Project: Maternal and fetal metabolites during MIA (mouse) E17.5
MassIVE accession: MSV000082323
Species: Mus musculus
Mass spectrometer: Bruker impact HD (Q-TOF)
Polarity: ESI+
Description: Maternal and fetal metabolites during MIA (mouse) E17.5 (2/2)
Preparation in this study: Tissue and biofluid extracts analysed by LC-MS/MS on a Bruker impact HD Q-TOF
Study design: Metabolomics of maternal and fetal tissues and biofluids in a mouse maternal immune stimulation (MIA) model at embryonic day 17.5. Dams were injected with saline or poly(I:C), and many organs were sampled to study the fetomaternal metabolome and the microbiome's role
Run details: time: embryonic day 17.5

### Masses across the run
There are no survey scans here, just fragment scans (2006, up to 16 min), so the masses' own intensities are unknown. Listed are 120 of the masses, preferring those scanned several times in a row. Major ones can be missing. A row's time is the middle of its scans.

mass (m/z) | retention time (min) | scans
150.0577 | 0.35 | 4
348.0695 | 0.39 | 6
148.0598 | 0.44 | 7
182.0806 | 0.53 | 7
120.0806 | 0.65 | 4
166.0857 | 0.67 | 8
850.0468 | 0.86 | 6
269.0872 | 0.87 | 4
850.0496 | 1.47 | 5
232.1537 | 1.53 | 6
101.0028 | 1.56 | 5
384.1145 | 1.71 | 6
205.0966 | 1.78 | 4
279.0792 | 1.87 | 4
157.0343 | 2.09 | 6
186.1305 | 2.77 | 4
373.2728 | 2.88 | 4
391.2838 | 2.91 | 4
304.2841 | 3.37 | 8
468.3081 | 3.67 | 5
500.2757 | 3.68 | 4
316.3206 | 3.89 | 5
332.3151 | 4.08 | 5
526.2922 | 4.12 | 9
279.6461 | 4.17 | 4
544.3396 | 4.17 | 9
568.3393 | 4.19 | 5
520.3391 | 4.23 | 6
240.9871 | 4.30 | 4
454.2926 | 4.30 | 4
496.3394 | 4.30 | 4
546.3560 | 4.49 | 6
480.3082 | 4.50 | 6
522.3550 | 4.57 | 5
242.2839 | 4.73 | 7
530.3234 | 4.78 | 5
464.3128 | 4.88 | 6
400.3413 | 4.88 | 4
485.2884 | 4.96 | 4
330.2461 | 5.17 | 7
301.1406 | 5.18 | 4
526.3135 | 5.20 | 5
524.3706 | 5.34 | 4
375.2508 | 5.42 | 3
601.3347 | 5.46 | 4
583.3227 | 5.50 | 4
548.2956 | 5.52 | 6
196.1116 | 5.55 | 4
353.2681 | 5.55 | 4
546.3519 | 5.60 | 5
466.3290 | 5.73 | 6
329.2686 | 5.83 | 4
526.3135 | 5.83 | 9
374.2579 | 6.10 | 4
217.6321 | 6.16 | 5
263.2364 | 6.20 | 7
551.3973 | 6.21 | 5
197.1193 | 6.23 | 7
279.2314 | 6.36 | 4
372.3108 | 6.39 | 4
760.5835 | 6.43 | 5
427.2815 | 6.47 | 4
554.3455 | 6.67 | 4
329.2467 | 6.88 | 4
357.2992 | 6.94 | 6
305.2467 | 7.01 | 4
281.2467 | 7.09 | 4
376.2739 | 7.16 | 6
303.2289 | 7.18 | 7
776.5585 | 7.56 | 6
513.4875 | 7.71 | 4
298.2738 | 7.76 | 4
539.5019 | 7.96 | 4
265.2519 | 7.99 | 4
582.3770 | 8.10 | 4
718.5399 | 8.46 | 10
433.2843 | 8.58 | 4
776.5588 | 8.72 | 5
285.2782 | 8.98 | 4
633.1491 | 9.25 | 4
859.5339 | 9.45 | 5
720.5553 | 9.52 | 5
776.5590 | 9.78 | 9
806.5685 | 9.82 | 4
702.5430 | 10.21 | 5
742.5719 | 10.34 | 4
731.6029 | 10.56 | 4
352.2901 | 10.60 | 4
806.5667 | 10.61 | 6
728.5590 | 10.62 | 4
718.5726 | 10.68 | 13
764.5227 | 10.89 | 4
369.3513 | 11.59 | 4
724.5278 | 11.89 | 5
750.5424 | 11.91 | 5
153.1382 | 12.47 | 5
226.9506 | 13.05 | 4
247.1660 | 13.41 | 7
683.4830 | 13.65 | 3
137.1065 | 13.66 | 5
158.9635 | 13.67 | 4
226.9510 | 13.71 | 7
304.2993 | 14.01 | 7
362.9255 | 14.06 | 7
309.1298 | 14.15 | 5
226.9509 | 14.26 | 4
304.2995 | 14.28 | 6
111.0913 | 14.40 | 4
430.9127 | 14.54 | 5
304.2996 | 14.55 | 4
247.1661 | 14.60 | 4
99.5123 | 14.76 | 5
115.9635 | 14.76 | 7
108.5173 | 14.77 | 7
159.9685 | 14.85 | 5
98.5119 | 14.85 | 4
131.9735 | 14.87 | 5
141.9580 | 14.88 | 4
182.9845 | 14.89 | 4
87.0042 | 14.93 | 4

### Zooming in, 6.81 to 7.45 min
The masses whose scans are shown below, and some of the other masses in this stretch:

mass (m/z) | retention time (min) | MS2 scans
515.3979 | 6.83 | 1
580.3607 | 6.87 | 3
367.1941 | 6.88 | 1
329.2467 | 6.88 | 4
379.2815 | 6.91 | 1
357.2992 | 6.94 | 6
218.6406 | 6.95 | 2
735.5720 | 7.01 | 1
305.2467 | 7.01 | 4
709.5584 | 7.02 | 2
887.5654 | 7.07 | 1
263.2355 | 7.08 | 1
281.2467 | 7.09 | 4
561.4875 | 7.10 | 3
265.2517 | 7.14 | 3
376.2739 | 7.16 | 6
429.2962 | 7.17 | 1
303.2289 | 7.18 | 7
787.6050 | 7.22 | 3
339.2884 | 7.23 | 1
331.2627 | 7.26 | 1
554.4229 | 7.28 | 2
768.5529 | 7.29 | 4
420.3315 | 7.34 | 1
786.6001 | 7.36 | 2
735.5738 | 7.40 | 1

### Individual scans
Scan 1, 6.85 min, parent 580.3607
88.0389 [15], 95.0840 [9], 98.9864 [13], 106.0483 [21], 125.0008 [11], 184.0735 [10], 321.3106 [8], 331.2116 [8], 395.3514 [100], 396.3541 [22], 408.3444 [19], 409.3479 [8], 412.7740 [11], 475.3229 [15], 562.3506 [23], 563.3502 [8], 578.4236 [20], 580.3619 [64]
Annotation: Mass differences fit H2O to 562.3506. Probably LPS 22:1, C28H54NO9P, as [M+H]+. Estimated probability 0.74.

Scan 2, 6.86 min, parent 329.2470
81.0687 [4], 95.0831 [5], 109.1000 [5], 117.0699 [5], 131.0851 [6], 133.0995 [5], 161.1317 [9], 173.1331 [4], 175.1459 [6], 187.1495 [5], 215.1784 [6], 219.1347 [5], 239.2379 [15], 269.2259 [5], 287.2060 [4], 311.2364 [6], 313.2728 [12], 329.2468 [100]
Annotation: Mass differences fit H2O to 311.2364, C2H4O2 to 269.2259. Composition C22H33O2+; not identified further. This scan alone may not settle the call.

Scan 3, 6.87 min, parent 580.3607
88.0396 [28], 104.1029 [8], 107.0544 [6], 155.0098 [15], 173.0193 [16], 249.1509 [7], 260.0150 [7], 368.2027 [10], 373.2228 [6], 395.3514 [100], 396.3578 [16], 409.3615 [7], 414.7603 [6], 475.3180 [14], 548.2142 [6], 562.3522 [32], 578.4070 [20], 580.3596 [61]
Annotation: Likely formula C28H54NO9P ([M+H]+, ion C28H55NO9P+). Estimated probability 0.92. Class: Glycerophospholipids.

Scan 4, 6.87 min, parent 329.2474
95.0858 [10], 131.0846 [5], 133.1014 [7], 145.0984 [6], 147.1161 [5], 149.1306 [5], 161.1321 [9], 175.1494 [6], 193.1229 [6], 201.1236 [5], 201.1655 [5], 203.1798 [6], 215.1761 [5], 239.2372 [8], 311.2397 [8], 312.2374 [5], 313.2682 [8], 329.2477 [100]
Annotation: Composition C22H33O2+; not identified further. This scan alone may not settle the call.

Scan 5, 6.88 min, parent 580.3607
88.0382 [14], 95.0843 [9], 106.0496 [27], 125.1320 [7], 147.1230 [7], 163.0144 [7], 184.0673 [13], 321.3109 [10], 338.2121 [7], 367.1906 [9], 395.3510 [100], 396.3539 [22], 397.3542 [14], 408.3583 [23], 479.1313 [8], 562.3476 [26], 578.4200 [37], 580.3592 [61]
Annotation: Mass differences fit H2O to 562.3476. Probably LPS 22:1, C28H54NO9P, as [M+H]+. Estimated probability 0.74.

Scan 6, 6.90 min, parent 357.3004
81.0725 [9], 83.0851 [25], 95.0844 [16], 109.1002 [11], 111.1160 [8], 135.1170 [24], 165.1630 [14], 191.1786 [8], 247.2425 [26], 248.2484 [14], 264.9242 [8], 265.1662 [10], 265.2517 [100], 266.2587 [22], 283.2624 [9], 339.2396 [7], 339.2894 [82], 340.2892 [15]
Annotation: Fragments: 339.2894 C21H39O3+, 265.2517 C18H33O+, 247.2425 C18H31+. [M+H]+ of C21H40O4. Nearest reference: MG 18:1; the fit is partial.

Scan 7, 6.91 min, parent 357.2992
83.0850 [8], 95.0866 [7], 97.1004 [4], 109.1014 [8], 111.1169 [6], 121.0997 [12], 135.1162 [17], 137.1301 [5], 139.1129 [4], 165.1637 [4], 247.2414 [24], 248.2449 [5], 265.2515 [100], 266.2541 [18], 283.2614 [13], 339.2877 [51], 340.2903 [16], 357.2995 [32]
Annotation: C21H40O4, [M+H]+: MG 18:1 or an isomer (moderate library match).

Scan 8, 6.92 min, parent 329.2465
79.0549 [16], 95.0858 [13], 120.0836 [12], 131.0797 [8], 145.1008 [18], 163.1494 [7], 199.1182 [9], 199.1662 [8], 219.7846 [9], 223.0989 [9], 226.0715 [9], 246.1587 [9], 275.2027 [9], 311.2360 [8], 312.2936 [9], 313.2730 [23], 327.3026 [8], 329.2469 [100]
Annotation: Mass differences fit H2O to 311.2360. Tentative composition C22H33O2+.

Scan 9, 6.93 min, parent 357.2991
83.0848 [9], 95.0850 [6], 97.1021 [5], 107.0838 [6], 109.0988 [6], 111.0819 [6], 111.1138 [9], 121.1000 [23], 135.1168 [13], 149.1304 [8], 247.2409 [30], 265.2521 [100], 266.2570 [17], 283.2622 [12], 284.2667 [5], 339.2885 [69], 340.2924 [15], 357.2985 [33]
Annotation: [M+H]+ of MG 18:1, C21H40O4; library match, given at the level the spectrum supports.

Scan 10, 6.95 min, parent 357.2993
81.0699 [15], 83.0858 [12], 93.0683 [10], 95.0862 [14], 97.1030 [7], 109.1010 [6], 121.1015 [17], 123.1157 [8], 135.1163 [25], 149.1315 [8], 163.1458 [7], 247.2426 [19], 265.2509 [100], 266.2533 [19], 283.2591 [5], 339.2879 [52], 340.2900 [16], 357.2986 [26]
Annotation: Lipid MG 18:1 (C21H40O4, [M+H]+), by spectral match. The chain is known only by its carbons and double bonds.

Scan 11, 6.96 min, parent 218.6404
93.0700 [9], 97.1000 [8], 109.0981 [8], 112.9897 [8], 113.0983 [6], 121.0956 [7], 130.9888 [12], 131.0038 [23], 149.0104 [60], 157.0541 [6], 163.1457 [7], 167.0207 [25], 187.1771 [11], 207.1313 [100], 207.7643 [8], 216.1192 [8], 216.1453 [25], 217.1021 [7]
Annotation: Not annotated.

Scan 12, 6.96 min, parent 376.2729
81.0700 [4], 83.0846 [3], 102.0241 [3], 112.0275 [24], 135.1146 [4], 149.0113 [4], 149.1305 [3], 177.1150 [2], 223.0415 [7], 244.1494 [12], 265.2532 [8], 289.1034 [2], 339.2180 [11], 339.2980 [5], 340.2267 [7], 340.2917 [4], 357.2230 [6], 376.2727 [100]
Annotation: Small ions: 83.0846 C6H11+, 81.0700 C6H9+.

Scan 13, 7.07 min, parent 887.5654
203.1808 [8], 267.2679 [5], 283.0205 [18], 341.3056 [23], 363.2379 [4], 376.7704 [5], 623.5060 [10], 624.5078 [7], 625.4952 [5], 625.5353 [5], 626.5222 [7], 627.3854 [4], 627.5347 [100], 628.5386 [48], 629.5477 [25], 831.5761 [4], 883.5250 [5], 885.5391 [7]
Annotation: Likely formula C47H83O13P ([M+H]+, ion C47H84O13P+). Estimated probability 0.92. Class: Glycerophospholipids.

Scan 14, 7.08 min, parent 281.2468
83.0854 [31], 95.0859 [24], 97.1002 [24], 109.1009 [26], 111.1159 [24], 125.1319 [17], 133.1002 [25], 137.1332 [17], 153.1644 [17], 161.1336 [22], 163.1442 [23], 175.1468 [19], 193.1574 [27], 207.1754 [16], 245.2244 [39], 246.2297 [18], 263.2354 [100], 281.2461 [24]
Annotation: Fragment formulas: 263.2354 C18H31O+, 245.2244 C18H29+, 83.0854 C6H11+. Composition C18H33O2+; not identified further. Estimated probability 1.00. Class: Fatty Acyls.

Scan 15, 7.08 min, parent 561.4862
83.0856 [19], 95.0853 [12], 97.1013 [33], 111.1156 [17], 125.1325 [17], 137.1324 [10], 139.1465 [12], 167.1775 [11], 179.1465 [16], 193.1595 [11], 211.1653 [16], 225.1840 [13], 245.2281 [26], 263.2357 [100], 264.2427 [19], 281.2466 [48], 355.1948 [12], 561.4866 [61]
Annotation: Peaks explained: 281.2466 C18H33O2+, 263.2357 C18H31O+, 97.1013 C7H13+. Composition C36H65O4+; not identified further. Estimated probability 1.00. Class: Fatty Acyls.

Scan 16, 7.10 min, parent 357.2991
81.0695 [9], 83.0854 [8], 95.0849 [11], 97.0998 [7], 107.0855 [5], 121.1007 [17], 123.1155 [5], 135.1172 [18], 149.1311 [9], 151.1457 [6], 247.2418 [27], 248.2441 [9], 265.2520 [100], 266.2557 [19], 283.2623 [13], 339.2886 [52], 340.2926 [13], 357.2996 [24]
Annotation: [M+H]+ of MG 18:1, C21H40O4; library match, given at the level the spectrum supports. The chain is known only by its carbons and double bonds.

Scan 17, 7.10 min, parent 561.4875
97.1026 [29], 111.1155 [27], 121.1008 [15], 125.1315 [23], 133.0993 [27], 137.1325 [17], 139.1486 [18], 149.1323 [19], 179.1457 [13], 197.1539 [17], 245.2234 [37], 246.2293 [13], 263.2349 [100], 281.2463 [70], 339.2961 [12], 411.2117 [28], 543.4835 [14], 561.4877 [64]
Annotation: Composition C36H65O4+; not identified further. Estimated probability 1.00. Class: Fatty Acyls.

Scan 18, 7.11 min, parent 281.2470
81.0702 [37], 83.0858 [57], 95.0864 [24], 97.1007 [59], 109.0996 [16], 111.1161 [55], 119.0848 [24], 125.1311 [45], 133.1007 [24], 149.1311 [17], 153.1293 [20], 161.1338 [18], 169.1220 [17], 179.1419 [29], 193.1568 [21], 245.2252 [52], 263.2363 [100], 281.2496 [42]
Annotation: Fragment formulas: 263.2363 C18H31O+, 111.1161 C8H15+, 97.1007 C7H13+, 83.0858 C6H11+. Composition C18H33O2+; not identified further. Estimated probability 1.00. Class: Fatty Acyls.

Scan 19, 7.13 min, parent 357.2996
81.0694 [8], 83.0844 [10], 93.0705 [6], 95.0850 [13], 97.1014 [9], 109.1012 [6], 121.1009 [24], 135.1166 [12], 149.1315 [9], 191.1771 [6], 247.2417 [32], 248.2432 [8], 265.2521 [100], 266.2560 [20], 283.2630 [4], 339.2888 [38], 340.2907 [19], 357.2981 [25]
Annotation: MG 18:1, C21H40O4, [M+H]+ (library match). Class: monoacylglycerol.

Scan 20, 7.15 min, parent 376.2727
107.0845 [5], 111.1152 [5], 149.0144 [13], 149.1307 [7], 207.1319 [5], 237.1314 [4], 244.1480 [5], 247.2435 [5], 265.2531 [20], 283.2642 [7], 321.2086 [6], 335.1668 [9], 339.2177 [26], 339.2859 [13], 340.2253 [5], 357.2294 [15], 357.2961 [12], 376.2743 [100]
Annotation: Small ions: 107.0845 C8H11+.

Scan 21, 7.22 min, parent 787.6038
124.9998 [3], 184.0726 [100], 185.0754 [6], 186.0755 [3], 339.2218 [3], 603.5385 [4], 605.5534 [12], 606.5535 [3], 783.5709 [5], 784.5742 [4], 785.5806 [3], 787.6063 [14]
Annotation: Composition C44H85NO8P+; not identified further. Estimated probability 0.95. Class: Glycerophospholipids. The selected precursor is its M+1 isotope peak.

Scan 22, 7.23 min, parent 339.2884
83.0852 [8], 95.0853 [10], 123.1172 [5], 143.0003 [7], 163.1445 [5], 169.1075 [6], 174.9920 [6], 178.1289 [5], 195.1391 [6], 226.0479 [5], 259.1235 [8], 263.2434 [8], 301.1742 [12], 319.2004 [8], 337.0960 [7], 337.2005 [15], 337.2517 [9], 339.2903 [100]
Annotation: Small ions: 123.1172 C9H15+, 95.0853 C7H11+, 83.0852 C6H11+.

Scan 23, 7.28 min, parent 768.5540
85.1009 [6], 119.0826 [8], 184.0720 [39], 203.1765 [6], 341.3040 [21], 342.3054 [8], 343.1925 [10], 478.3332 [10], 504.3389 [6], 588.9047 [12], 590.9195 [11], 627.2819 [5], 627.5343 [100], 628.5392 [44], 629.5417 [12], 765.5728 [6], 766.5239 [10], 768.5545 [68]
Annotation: Composition C43H79NO8P+; not identified further. Estimated probability 1.00. Class: Glycerophospholipids.

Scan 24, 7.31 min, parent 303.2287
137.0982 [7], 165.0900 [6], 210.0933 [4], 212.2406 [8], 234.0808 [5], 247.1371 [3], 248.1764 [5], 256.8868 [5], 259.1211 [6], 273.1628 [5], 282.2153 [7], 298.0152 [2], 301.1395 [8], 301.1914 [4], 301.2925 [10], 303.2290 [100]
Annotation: Tentative composition C18H32NaO2+. This ion alone may not settle the call.

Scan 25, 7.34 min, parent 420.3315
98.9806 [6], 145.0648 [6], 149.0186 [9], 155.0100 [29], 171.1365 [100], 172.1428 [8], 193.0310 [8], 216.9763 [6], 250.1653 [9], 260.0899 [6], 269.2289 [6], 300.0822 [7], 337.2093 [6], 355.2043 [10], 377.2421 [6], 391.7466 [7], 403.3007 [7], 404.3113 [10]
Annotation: [M+NH4]+ of C22H42O6; best candidate, uncertain: Triethylene glycol bis(2-ethylhexanoate), CCCCC(CC)C(=O)OCCOCCOCCOC(=O)C(CC)CCCC. Estimated probability 0.63.
Chance of each structure for C22H42O6 [M+NH4]+:
  Triethylene glycol bis(2-ethylhexanoate), CCCCC(CC)C(=O)OCCOCCOCCOC(=O)C(CC)CCCC, p=0.63
  none of these, p=0.37

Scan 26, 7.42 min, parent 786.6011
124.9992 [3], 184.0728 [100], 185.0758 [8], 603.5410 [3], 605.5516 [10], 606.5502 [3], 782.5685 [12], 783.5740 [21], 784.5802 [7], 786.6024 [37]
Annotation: phosphatidylcholine; PC 36:2; C44H84NO8P; [M+H]+.

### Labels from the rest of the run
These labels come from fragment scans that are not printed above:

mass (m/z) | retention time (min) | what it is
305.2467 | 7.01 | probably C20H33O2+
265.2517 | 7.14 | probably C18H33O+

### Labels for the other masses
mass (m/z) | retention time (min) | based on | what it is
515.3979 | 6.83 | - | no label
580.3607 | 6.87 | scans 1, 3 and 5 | likely LPS 22:1, C28H54NO9P [M+H]+
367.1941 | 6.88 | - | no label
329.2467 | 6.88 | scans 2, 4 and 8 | probably C22H33O2+
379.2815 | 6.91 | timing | probably [M+Na]+ of the molecule that gives 357.2992 (putatively MG 18:1)
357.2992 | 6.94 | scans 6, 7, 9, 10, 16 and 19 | putatively MG 18:1, C21H40O4 [M+H]+
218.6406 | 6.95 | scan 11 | no label
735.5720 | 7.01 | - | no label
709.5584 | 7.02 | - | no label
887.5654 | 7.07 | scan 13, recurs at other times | probably C47H83O13P [M+H]+ (perhaps background, or a peak's tail)
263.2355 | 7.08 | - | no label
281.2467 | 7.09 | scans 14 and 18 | C18H33O2+
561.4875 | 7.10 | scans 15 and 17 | C36H65O4+
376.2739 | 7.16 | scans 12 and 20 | no label
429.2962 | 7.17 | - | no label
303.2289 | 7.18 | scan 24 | tentatively C18H32NaO2+
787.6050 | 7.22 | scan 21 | perhaps an isotope peak of C44H85NO8P+
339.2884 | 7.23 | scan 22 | no label
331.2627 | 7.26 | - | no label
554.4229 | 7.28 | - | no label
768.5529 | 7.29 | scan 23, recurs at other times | C43H79NO8P+ (perhaps background, or a peak's tail)
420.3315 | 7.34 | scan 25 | tentatively Triethylene glycol bis(2-ethylhexanoate), C22H42O6 [M+NH4]+, usually a lab contaminant
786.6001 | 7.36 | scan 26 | PC 36:2, C44H84NO8P [M+H]+
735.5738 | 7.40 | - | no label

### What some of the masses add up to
- At 6.94 min, 2 masses probably come from one molecule, putatively MG 18:1 (C21H40O4): 357.2992 [M+H]+ and 379.2815 [M+Na]+.